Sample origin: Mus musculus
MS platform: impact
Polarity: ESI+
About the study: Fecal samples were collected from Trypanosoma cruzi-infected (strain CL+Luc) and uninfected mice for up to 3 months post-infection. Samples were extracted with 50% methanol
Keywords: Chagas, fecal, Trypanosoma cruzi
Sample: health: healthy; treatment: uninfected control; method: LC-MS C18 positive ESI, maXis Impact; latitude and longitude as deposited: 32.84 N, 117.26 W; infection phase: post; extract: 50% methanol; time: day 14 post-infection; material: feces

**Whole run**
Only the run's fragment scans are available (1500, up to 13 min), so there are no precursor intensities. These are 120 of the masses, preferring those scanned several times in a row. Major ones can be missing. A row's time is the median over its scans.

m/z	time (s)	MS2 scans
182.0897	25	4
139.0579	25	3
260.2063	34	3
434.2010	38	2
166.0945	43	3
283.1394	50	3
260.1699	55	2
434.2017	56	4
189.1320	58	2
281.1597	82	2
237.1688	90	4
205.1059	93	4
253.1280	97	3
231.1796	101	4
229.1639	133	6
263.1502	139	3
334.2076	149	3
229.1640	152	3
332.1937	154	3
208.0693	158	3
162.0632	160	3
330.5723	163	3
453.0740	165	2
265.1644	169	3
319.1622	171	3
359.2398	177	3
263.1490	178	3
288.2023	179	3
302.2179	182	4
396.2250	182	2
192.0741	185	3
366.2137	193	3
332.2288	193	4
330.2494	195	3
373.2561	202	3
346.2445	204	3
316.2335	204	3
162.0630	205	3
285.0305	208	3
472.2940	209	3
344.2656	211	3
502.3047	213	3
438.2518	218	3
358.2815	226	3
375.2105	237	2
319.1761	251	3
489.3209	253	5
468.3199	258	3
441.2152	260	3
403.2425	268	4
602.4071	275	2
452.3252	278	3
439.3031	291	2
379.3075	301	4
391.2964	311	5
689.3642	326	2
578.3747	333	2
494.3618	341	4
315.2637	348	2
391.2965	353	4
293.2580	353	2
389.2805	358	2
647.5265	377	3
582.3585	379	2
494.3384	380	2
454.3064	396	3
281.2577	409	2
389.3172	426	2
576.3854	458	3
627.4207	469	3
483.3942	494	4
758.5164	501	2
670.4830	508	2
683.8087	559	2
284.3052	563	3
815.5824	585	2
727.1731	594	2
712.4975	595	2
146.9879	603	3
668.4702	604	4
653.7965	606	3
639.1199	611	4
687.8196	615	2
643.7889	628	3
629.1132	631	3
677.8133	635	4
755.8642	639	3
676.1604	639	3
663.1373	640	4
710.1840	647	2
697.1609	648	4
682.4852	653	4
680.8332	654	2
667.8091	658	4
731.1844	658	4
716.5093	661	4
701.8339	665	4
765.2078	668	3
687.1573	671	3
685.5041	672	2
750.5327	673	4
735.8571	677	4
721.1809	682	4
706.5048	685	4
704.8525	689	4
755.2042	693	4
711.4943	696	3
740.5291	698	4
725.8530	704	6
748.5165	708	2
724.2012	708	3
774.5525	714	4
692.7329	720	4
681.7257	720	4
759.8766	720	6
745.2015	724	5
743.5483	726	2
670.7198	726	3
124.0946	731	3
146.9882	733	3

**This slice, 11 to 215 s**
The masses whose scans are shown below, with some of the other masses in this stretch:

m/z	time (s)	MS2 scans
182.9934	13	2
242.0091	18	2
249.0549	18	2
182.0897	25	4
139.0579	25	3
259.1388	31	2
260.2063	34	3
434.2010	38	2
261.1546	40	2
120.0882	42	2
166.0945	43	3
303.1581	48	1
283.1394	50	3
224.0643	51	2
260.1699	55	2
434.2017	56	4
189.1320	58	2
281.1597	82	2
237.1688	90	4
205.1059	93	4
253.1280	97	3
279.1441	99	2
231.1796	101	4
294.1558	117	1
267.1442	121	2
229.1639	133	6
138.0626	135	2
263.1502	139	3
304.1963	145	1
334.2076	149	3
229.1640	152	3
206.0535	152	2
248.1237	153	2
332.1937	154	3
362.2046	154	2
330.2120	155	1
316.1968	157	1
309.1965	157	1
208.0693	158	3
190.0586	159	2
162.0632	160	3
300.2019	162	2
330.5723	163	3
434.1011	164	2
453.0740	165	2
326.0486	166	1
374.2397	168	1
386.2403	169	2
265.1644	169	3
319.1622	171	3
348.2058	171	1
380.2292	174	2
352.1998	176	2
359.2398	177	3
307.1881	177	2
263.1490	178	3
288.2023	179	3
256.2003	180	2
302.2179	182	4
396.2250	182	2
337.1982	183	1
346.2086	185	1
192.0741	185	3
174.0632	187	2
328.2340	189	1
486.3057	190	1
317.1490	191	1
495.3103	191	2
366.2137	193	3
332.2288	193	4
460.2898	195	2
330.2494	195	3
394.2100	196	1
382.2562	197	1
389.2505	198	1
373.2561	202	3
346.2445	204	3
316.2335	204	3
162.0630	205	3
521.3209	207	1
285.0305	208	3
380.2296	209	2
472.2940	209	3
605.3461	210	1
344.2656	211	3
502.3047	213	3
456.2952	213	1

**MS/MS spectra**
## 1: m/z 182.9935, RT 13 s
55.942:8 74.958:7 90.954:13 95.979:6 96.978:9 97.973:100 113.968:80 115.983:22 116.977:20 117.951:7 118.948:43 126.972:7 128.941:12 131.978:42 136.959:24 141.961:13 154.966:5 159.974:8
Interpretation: Reads as inorganic or metal-containing ion.

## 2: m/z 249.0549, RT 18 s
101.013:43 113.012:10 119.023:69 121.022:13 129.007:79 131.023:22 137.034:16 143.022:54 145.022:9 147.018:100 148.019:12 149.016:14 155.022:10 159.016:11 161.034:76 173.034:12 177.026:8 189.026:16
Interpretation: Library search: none. Ranked ion formulas (unconfirmed): C8H13N2O5S+ 0.12.

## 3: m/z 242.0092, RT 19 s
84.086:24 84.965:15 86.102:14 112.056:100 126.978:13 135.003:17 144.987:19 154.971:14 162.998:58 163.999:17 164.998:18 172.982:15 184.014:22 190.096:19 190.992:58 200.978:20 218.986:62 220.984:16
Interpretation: Reads as inorganic or metal-containing ion. This scan alone may not settle the call.

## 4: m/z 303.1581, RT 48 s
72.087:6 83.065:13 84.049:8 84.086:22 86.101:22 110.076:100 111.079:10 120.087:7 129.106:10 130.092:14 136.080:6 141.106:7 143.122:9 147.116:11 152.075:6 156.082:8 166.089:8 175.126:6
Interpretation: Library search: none. No formula scored well.

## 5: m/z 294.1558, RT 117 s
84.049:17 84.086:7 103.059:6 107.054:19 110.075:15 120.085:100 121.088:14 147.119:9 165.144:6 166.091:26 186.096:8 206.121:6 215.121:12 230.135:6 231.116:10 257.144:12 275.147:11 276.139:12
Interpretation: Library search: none. Ranked ion formulas (unconfirmed): C16H24NO2S+ 0.23.

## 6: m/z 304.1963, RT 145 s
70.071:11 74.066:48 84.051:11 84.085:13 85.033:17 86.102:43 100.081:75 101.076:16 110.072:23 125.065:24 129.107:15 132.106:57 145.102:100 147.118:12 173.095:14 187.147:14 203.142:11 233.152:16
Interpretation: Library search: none. No formula scored well.

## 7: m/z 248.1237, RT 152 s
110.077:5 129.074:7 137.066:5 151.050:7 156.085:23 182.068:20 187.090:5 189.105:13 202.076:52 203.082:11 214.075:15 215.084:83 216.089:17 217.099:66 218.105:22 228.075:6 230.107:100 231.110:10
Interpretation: Reads as metal adduct ion.

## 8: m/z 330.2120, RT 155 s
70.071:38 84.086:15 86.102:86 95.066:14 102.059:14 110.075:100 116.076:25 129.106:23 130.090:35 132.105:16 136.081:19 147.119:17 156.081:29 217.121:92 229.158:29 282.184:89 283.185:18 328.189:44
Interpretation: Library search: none. No formula scored well.

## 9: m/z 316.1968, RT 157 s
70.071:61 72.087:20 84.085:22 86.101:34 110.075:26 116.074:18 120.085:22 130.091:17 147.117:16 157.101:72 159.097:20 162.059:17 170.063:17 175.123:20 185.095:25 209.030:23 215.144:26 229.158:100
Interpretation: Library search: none. No formula scored well.

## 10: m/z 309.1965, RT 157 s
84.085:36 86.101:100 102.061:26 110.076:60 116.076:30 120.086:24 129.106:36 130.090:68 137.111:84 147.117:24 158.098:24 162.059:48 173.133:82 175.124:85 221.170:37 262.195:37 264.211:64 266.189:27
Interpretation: Tentative composition C15H25N4O3+. This scan alone may not settle the call. Some main peaks are unassigned, so the spectrum may be mixed.

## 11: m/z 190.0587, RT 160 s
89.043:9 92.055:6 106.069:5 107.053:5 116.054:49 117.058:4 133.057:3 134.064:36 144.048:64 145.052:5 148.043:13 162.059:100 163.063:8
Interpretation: Probably not a sample metabolite as such: aluminium adduct ion, AlC10H11O2+.

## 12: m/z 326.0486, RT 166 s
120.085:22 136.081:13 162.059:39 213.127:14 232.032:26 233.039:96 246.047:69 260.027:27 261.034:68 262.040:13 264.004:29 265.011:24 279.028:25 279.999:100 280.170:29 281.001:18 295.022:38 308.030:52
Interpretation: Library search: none. Ranked ion formulas (unconfirmed): C17H10ClFN3O+ 0.14.

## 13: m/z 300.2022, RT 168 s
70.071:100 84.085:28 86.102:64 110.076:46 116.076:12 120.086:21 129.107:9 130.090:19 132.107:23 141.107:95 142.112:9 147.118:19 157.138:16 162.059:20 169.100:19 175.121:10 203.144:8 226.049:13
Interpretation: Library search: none. No formula scored well.

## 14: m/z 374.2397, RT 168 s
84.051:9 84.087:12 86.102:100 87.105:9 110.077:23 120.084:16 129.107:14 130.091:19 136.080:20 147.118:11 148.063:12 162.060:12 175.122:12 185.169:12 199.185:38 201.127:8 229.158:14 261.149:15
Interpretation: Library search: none. No formula scored well.

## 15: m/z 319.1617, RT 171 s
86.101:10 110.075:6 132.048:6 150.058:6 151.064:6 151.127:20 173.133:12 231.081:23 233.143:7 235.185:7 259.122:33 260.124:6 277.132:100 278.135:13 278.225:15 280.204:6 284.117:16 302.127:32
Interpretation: Reads as metal adduct ion.

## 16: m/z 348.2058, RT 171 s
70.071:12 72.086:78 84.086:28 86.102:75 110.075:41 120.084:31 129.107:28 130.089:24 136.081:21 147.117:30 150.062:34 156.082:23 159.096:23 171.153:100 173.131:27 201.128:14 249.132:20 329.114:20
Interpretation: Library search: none. No formula scored well.

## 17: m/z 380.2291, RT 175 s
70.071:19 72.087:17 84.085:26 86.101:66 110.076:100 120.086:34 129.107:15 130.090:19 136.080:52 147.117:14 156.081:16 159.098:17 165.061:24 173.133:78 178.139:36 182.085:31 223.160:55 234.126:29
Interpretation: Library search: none. No formula scored well.

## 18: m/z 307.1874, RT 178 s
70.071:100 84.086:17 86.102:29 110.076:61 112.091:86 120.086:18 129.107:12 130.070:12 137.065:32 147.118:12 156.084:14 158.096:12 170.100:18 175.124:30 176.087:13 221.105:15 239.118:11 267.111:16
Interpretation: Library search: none. No formula scored well.

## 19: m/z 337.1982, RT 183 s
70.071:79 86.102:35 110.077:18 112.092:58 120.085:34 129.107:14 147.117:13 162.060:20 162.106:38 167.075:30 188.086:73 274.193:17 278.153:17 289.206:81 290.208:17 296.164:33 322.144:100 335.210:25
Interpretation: Probably not a sample metabolite as such: calcium adduct ion, CaC14H35NO3S+.

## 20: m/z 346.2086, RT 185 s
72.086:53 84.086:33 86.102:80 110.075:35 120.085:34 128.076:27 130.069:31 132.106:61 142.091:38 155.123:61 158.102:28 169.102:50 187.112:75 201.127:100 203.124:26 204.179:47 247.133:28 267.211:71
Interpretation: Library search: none. No formula scored well.

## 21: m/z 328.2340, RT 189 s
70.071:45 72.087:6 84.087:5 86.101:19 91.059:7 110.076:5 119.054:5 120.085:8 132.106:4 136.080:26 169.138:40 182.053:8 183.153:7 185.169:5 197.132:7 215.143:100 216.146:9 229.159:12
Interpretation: Tentative composition C14H34NO7+. This spectrum alone may not be enough to confirm it. Some main peaks are unassigned, so the spectrum may be mixed.

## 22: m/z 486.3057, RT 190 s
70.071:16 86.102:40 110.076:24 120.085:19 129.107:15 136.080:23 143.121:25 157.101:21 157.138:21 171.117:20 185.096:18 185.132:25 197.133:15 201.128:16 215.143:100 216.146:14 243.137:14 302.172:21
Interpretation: Tentative composition C21H40N7O6+. This spectrum alone may not be enough to confirm it.
Peaks:
302.172 C13H24N3O5+
201.128 C14H17O+
197.133 C15H17+
185.132 C14H17+
171.117 C13H15+
157.101 C12H13+

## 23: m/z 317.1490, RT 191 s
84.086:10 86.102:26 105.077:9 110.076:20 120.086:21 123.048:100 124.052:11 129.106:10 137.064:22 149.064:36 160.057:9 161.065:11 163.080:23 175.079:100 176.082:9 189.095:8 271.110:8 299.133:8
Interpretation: Tentative composition C15H22N2NaO4+. Another ion of the same compound would help confirm this. Some main peaks are unassigned, so the spectrum may be mixed.

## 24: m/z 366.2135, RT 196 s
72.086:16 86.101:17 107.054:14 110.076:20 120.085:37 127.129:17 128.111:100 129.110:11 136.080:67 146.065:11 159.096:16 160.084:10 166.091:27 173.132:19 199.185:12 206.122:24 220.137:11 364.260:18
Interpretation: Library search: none. No formula scored well.

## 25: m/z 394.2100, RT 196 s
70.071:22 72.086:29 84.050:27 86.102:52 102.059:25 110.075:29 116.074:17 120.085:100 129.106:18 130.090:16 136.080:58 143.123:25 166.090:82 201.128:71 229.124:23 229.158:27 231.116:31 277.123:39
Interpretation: Tentative composition C18H28N5O5+. This spectrum alone may not be enough to confirm it. Some main peaks are unassigned, so the spectrum may be mixed.

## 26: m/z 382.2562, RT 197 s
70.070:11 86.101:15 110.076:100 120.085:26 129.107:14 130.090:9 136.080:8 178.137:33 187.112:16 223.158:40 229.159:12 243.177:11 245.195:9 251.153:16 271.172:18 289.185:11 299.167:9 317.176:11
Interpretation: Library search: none. No formula scored well.

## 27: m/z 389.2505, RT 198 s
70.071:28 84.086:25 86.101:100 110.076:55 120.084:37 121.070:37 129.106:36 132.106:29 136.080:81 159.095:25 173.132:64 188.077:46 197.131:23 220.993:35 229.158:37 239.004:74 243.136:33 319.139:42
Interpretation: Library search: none. No formula scored well.

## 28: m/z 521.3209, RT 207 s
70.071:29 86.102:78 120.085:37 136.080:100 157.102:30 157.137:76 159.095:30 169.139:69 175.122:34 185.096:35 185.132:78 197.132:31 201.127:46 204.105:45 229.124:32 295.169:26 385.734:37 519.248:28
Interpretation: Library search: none. No formula scored well.

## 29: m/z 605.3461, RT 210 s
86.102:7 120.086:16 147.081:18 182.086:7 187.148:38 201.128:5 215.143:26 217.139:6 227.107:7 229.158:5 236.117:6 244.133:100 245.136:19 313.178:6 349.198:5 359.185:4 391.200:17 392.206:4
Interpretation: Tentative composition C27H49N4O11+. This scan alone may not settle the call.
Peaks:
391.200 C18H31O9+
359.185 C16H27N2O7+
349.198 C15H29N2O7+
313.178 C15H25N2O5+
229.158 C11H21N2O3+
227.107 C15H15O2+
201.128 C14H17O+
187.148 C14H19+
147.081 C10H11O+

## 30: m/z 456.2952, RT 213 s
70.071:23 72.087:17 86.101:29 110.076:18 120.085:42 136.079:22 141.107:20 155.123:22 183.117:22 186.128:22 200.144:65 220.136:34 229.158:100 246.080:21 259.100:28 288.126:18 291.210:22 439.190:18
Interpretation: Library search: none. Ranked ion formulas (unconfirmed): C28H42NO2S+ 0.09.

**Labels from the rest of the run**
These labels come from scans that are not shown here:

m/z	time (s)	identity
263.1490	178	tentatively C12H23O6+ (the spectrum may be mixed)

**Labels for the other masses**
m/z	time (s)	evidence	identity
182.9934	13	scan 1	probably an inorganic or metal-containing ion
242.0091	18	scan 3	probably an inorganic or metal-containing ion
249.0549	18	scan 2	not assigned
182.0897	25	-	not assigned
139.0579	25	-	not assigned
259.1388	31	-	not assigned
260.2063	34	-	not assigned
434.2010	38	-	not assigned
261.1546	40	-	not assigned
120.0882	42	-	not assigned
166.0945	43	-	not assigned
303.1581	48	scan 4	not assigned
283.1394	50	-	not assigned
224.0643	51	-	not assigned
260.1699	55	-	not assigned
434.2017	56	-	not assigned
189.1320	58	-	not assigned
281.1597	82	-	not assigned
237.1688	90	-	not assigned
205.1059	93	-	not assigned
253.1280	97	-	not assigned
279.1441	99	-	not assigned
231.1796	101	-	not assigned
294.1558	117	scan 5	not assigned
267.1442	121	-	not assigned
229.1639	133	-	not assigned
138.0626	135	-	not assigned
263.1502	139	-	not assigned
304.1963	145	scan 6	not assigned
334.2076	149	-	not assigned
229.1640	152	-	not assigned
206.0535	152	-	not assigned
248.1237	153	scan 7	probably a metal adduct ion
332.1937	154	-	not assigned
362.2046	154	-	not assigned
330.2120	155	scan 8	not assigned
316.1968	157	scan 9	not assigned
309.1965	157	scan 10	tentatively C15H25N4O3+ (the spectrum may be mixed)
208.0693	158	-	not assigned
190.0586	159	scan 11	probably an aluminium adduct ion
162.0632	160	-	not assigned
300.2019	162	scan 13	not assigned
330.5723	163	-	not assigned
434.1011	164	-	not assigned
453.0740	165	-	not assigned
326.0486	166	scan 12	not assigned
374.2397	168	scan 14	not assigned
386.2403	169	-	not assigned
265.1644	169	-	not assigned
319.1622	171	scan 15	probably a metal adduct ion
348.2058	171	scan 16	not assigned
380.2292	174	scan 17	not assigned
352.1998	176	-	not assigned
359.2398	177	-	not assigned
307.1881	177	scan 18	not assigned
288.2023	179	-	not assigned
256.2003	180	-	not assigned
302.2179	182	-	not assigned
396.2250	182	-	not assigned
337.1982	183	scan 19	probably a calcium adduct ion
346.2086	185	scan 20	not assigned
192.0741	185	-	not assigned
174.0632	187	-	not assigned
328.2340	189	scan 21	tentatively C14H34NO7+ (the spectrum may be mixed)
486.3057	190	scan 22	tentatively C21H40N7O6+
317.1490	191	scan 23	tentatively C15H22N2NaO4+ (the spectrum may be mixed)
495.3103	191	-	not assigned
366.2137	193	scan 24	not assigned
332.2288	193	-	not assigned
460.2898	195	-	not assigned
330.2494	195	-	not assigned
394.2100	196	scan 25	tentatively C18H28N5O5+ (the spectrum may be mixed)
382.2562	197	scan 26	not assigned
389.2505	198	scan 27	not assigned
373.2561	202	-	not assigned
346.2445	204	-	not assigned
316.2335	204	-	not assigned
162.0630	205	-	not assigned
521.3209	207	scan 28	not assigned
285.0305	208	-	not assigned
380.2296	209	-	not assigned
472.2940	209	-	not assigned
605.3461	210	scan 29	tentatively C27H49N4O11+
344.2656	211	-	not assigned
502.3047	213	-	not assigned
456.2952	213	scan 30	not assigned